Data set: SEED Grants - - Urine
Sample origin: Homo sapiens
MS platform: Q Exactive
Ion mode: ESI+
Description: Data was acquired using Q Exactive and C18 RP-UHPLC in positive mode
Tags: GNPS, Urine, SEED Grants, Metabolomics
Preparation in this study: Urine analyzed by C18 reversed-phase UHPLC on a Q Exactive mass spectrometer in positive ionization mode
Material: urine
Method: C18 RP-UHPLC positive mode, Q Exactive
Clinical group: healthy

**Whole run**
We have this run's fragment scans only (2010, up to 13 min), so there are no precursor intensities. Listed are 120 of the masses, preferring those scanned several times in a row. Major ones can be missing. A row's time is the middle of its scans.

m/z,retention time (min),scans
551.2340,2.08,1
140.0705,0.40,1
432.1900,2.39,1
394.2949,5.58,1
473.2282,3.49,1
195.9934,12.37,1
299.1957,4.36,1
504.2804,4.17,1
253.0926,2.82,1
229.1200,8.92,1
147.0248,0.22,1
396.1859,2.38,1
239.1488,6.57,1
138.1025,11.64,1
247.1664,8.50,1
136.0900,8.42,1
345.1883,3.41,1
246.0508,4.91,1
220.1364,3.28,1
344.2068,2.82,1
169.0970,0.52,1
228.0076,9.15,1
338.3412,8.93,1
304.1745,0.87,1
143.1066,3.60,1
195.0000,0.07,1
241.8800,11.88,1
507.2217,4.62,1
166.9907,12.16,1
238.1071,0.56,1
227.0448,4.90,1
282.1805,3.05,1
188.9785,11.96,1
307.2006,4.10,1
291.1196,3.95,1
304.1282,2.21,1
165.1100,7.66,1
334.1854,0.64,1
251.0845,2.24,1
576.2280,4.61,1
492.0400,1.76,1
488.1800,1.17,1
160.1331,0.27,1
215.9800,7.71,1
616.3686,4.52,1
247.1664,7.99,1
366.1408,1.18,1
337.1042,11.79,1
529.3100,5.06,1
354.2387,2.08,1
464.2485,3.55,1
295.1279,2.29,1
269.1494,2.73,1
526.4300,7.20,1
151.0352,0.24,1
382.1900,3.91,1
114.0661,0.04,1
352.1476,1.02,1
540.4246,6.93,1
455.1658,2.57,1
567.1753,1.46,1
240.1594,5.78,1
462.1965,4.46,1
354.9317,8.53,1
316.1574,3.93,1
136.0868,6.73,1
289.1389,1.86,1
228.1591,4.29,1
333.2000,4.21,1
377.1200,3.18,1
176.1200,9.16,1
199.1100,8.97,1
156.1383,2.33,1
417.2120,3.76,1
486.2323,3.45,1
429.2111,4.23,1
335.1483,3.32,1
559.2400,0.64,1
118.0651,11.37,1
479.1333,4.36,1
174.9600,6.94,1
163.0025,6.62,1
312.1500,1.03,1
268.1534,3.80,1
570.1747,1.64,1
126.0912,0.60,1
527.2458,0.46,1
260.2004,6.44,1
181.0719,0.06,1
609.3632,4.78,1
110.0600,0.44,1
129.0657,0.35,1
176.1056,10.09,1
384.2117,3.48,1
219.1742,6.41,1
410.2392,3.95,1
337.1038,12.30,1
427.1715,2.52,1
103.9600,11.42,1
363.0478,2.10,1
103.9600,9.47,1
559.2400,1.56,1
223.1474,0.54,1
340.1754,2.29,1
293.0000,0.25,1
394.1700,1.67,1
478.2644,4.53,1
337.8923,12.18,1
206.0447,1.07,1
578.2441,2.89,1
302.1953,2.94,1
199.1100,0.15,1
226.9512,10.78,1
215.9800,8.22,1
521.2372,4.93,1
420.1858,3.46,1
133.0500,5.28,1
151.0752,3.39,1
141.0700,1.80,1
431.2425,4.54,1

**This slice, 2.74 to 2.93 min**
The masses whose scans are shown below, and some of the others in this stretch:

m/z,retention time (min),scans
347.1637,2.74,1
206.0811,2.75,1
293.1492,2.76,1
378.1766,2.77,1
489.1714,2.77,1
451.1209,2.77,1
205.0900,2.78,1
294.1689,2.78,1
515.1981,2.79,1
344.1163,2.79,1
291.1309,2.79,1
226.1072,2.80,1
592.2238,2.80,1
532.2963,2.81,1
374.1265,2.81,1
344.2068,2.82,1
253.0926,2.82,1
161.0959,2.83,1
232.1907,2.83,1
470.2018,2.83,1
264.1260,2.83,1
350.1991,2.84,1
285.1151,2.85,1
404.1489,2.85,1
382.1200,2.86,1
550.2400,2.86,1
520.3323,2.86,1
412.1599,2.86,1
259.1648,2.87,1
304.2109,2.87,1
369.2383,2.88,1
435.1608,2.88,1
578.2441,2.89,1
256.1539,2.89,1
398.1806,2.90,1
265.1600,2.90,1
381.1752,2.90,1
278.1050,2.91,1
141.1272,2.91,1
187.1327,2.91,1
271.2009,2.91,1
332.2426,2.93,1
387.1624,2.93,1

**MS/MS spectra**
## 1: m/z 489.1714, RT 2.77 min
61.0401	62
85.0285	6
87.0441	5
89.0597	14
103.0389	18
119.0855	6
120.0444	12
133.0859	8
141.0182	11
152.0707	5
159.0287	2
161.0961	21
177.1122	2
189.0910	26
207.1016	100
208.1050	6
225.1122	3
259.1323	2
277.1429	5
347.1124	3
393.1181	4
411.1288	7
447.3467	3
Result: Ranked ion formulas (unconfirmed): C20H29N2O12+, score 0.66. Top candidate: [M+H]+ of C20H28N2O12. Under C20H29N2O12+: assigned product ions: 411.1288 C19H23O10+, 393.1181 C19H21O9+, 277.1429 C16H21O4+, 207.1016 C12H15O3+, 189.0910 C12H13O2+, 161.0961 C11H13O+, 152.0707 C8H10NO2+, 141.0182 C6H5O4+, 133.0859 C6H13O3+, 120.0444 C7H6NO+, 119.0855 C9H11+, 103.0389 C4H7O3+, 89.0597 C4H9O2+, 87.0441 C4H7O2+, 85.0285 C4H5O2+.

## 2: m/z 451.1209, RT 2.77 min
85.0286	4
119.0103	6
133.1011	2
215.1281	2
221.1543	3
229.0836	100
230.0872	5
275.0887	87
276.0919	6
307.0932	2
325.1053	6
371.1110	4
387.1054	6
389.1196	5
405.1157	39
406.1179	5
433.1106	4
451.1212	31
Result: Losses from the precursor: CH2O2 to 405.1157, C6H8O6 to 275.0887.

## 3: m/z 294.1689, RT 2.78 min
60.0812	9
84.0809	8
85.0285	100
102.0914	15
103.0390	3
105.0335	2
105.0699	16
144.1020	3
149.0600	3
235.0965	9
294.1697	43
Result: Ion formula C16H24NO4+; adduct and structure open. Likely class: Fatty Acyls.
Peak formulas, by exact mass:
- 60.0812 = C3H10N+
- 84.0809 = C5H10N+
- 85.0285 = C4H5O2+
- 102.0914 = C5H12NO+
- 105.0699 = C8H9+
- 235.0965 = C13H15O4+ (loss of C3H9N)
- 294.1697 = precursor

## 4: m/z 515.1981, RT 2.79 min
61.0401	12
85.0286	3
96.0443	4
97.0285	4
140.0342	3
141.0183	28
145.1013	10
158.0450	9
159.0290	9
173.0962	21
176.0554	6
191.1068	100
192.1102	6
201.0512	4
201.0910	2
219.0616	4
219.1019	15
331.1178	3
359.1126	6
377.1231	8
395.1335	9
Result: Low-mass fragments fit 145.1013 C11H13+. Ranked ion formulas (unconfirmed): C21H31N4O11+, score 0.09.

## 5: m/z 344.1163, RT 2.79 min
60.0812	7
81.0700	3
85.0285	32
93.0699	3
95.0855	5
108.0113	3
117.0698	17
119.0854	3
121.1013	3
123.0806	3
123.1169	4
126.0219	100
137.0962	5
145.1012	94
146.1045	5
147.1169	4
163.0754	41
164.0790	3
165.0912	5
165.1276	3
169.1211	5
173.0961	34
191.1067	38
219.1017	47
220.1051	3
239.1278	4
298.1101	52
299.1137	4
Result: C15H22NO6S+; most likely C15H21NO6S as [M+H]+. No structure assigned.
Peak formulas, by exact mass:
- 60.0812 = C3H10N+
- 85.0285 = C4H5O2+
- 95.0855 = C7H11+
- 117.0698 = C9H9+
- 126.0219 = C2H8NO3S+
- 137.0962 = C9H13O+
- 145.1012 = C11H13+
- 147.1169 = C11H15+
- 163.0754 = C10H11O2+
- 165.0912 = C10H13O2+
- 173.0961 = C12H13O+
- 191.1067 = C12H15O2+
- 219.1017 = C13H15O3+
- 298.1101 = C14H20NO4S+ (loss of CH2O2)
Possible structures for C15H21NO6S [M+H]+ (probability):
- CC(Cc1ccc(C(C)C(=O)O)cc1)C(=O)NCCS(=O)(=O)O (in silico), p=0.24
- not listed, p=0.76

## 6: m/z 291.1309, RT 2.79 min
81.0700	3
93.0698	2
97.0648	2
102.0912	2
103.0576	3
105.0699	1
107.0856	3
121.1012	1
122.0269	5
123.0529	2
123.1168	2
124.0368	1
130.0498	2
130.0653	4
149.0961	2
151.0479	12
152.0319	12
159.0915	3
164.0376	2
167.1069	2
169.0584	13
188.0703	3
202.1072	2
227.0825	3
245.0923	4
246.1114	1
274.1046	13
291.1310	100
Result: C13H20N2NaO4+; most likely C13H20N2O4 as [M+Na]+. No structure assigned. Likely class: Carboxylic acids and derivatives.
Peak formulas, by exact mass:
- 81.0700 = C6H9+
- 93.0698 = C7H9+
- 97.0648 = C6H9O+
- 102.0912 = C5H12NO+
- 105.0699 = C8H9+
- 107.0856 = C8H11+
- 121.1012 = C9H13+
- 123.0529 = C4H8N2NaO+
- 123.1168 = C9H15+
- 124.0368 = C4H7NNaO2+
- 130.0498 = C5H8NO3+
- 130.0653 = C9H8N+
- 149.0961 = C10H13O+
- 151.0479 = C5H8N2NaO2+
- 152.0319 = C5H7NNaO3+
- 159.0915 = C10H11N2+
- 167.1069 = C10H15O2+
- 169.0584 = C5H10N2NaO3+
- 188.0703 = C11H10NO2+
- 202.1072 = C9H16NO4+ (loss of C4H4NNa)
- 274.1046 = C13H17NNaO4+ (loss of NH3)
- 291.1310 = precursor

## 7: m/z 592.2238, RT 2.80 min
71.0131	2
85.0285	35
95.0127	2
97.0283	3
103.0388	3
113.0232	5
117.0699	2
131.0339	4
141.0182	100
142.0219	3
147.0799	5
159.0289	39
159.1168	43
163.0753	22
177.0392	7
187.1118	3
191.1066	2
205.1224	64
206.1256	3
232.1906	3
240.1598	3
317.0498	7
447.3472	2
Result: C25H38NO15+; most likely C25H34O15 as [M+NH4]+. No structure assigned.
Peak formulas, by exact mass:
- 85.0285 = C4H5O2+
- 113.0232 = C5H5O3+
- 131.0339 = C5H7O4+
- 141.0182 = C6H5O4+
- 147.0799 = C10H11O+
- 159.0289 = C6H7O5+
- 159.1168 = C12H15+
- 163.0753 = C10H11O2+
- 177.0392 = C6H9O6+
- 205.1224 = C13H17O2+
- 317.0498 = C12H13O10+

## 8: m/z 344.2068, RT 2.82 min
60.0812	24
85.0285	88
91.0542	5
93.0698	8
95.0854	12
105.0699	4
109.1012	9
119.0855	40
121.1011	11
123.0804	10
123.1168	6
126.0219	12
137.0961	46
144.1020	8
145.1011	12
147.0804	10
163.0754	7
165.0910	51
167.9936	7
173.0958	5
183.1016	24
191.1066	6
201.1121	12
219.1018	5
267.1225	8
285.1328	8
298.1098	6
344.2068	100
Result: CAR 10:2;O2, C17H29NO6, [M+H]+; acylcarnitine by its class-specific fragments.
Peak formulas, by exact mass:
- 60.0812 = C3H10N+
- 85.0285 = C4H5O2+
- 91.0542 = C7H7+
- 93.0698 = C7H9+
- 95.0854 = C7H11+
- 105.0699 = C8H9+
- 109.1012 = C8H13+
- 119.0855 = C9H11+
- 121.1011 = C9H13+
- 123.0804 = C8H11O+
- 123.1168 = C9H15+
- 137.0961 = C9H13O+
- 144.1020 = C7H14NO2+
- 145.1011 = C11H13+
- 147.0804 = C10H11O+
- 163.0754 = C10H11O2+
- 165.0910 = C10H13O2+
- 173.0958 = C12H13O+
- 183.1016 = C10H15O3+
- 201.1121 = C10H17O4+
- 267.1225 = C14H19O5+
- 285.1328 = C14H21O6+ (loss of C3H9N)
- 344.2068 = precursor

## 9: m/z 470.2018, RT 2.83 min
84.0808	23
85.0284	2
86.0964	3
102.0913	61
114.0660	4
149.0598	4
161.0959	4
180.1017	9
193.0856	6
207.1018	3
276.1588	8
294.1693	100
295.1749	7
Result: Tentative composition C22H32NO10+.
Peak formulas, by exact mass:
- 84.0808 = C5H10N+
- 102.0913 = C5H12NO+
- 149.0598 = C9H9O2+
- 161.0959 = C11H13O+
- 180.1017 = C10H14NO2+
- 193.0856 = C11H13O3+
- 276.1588 = C16H22NO3+
- 294.1693 = C16H24NO4+

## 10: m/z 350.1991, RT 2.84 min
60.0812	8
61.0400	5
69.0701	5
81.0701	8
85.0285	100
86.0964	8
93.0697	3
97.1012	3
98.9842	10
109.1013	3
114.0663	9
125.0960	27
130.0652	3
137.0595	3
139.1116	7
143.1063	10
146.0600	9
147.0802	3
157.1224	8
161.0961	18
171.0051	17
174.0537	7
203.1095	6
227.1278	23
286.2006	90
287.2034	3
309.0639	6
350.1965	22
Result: Tentative composition C16H32NO5S+.
Peak formulas, by exact mass:
- 60.0812 = C3H10N+
- 69.0701 = C5H9+
- 81.0701 = C6H9+
- 85.0285 = C4H5O2+
- 86.0964 = C5H12N+
- 125.0960 = C8H13O+
- 139.1116 = C9H15O+
- 143.1063 = C8H15O2+
- 146.0600 = C9H8NO+
- 157.1224 = C9H17O2+
- 161.0961 = C11H13O+
- 203.1095 = C10H19O2S+
- 227.1278 = C12H19O4+
- 286.2006 = C15H28NO4+ (loss of CH4OS)
- 350.1965 = precursor

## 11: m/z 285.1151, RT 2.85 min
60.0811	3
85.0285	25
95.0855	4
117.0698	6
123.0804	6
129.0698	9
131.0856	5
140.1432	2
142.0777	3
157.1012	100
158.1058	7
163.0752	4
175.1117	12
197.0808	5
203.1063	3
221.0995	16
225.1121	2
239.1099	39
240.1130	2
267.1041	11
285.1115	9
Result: C14H21O4S+; most likely C14H20O4S as [M+H]+. No structure assigned.
Peak formulas, by exact mass:
- 85.0285 = C4H5O2+
- 95.0855 = C7H11+
- 117.0698 = C9H9+
- 123.0804 = C8H11O+
- 129.0698 = C10H9+
- 131.0856 = C10H11+
- 157.1012 = C12H13+
- 163.0752 = C10H11O2+
- 175.1117 = C12H15O+
- 197.0808 = C10H13O4+ (loss of C4H8S)
- 221.0995 = C13H17OS+ (loss of CH2O2 + H2O)
- 239.1099 = C13H19O2S+ (loss of CH2O2)
- 267.1041 = C14H19O3S+ (loss of H2O)

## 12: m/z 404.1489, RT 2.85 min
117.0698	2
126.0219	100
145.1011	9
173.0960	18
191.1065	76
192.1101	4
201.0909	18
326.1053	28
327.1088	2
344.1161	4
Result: Low-mass fragments fit 145.1011 C11H13+. Ranked ion formulas (unconfirmed): C16H26N3O7S+, score 0.11.

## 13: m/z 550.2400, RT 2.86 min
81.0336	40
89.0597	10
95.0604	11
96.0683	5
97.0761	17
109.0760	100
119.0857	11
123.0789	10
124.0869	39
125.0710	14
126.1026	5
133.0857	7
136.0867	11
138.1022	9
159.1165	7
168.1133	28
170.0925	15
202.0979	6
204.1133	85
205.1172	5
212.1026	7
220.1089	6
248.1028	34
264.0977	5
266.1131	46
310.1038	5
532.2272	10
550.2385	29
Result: Low-mass fragments fit 159.1165 C12H15+, 138.1022 C7H12N3+, 136.0867 C7H10N3+, 125.0710 C6H9N2O+, 124.0869 C6H10N3+, 119.0857 C9H11+, 109.0760 C6H9N2+, 97.0761 C5H9N2+, 95.0604 C5H7N2+, 89.0597 C4H9O2+, 81.0336 C5H5O+. Ranked ion formulas (unconfirmed): C26H36N3O10+, score 0.11.

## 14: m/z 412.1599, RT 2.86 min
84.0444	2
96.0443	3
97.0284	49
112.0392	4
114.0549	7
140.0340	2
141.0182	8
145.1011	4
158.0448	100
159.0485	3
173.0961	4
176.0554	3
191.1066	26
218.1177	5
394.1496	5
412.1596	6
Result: Ion formula C19H26NO9+; adduct and structure open.
Peak formulas, by exact mass:
- 97.0284 = C5H5O2+
- 112.0392 = C5H6NO2+
- 114.0549 = C5H8NO2+
- 141.0182 = C6H5O4+
- 158.0448 = C6H8NO4+
- 173.0961 = C12H13O+
- 191.1066 = C12H15O2+
- 218.1177 = C13H16NO2+
- 394.1496 = C19H24NO8+ (loss of H2O)
- 412.1596 = precursor

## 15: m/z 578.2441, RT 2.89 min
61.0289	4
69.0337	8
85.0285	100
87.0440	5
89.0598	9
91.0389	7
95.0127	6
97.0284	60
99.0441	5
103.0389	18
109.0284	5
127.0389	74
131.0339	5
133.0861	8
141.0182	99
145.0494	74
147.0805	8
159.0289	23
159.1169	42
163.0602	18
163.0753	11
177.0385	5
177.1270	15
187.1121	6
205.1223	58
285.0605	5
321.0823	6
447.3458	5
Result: Ion C25H40NO14+; neutral C25H36O14, RDBE 8; structure open.
Peak formulas, by exact mass:
- 61.0289 = C2H5O2+
- 69.0337 = C4H5O+
- 85.0285 = C4H5O2+
- 87.0440 = C4H7O2+
- 89.0598 = C4H9O2+
- 91.0389 = C3H7O3+
- 95.0127 = C5H3O2+
- 97.0284 = C5H5O2+
- 99.0441 = C5H7O2+
- 103.0389 = C4H7O3+
- 109.0284 = C6H5O2+
- 127.0389 = C6H7O3+
- 131.0339 = C5H7O4+
- 133.0861 = C6H13O3+
- 141.0182 = C6H5O4+
- 145.0494 = C6H9O4+
- 147.0805 = C10H11O+
- 159.0289 = C6H7O5+
- 159.1169 = C12H15+
- 163.0602 = C6H11O5+
- 163.0753 = C10H11O2+
- 177.0385 = C6H9O6+
- 177.1270 = C12H17O+
- 187.1121 = C13H15O+
- 205.1223 = C13H17O2+
- 285.0605 = C12H13O8+
- 321.0823 = C12H17O10+

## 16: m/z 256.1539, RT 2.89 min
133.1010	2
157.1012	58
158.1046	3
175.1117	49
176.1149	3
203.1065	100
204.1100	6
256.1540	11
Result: C13H22NO4+; most likely C13H18O4 as [M+NH4]+. No structure assigned.
Peak formulas, by exact mass:
- 157.1012 = C12H13+
- 175.1117 = C12H15O+
- 203.1065 = C13H15O2+ (loss of 2 H2O + NH3)
- 256.1540 = precursor

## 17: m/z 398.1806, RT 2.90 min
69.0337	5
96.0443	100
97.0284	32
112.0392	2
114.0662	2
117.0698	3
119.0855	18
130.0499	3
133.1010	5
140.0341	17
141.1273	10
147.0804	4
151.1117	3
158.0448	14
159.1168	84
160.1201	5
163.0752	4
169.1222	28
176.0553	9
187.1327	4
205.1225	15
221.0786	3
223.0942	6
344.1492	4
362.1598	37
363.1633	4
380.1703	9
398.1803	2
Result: Ion formula C19H28NO8+; adduct and structure open.
Peak formulas, by exact mass:
- 69.0337 = C4H5O+
- 96.0443 = C5H6NO+
- 97.0284 = C5H5O2+
- 119.0855 = C9H11+
- 133.1010 = C10H13+
- 140.0341 = C6H6NO3+
- 141.1273 = C9H17O+
- 158.0448 = C6H8NO4+
- 159.1168 = C12H15+
- 163.0752 = C10H11O2+
- 169.1222 = C10H17O2+
- 176.0553 = C6H10NO5+
- 205.1225 = C13H17O2+
- 344.1492 = C19H22NO5+ (loss of 3 H2O)
- 362.1598 = C19H24NO6+ (loss of 2 H2O)
- 380.1703 = C19H26NO7+ (loss of H2O)
- 398.1803 = precursor

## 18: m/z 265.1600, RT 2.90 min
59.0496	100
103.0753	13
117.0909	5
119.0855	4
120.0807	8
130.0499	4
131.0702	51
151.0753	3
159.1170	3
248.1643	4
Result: Low-mass fragments fit 131.0702 C6H11O3+, 59.0496 C3H7O+.

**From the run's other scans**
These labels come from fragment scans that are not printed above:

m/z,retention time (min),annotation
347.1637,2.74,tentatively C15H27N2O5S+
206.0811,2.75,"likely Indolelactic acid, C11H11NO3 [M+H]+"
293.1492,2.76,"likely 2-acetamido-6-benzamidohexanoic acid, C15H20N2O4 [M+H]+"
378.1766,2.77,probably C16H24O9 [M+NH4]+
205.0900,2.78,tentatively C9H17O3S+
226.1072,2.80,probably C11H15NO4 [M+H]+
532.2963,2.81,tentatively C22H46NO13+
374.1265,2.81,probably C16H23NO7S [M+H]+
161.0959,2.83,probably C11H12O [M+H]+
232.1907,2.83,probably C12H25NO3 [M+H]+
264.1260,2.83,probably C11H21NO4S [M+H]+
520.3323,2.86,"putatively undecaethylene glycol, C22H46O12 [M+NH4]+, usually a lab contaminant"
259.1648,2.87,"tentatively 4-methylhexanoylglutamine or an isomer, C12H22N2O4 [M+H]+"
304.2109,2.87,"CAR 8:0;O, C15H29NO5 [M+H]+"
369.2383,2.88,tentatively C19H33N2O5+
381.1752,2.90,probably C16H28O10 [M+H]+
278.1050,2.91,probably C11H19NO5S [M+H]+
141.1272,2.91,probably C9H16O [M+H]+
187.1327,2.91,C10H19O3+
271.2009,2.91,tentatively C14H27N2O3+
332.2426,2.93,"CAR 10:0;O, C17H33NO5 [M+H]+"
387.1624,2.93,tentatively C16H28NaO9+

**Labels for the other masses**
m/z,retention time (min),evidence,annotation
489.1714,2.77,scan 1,unlabelled
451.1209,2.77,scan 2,unlabelled
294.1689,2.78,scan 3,C16H24NO4+
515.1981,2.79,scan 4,unlabelled
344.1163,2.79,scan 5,probably C15H21NO6S [M+H]+
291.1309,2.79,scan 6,probably C13H20N2O4 [M+Na]+
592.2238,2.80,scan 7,probably C25H34O15 [M+NH4]+
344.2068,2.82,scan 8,"CAR 10:2;O2, C17H29NO6 [M+H]+"
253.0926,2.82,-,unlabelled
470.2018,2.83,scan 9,tentatively C22H32NO10+
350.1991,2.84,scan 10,tentatively C16H32NO5S+
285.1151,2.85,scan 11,probably C14H20O4S [M+H]+
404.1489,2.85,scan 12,unlabelled
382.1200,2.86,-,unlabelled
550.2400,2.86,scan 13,unlabelled
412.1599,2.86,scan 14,C19H26NO9+
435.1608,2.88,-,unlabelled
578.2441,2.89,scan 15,C25H40NO14+
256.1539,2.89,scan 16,probably C13H18O4 [M+NH4]+
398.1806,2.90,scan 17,C19H28NO8+
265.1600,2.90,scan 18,unlabelled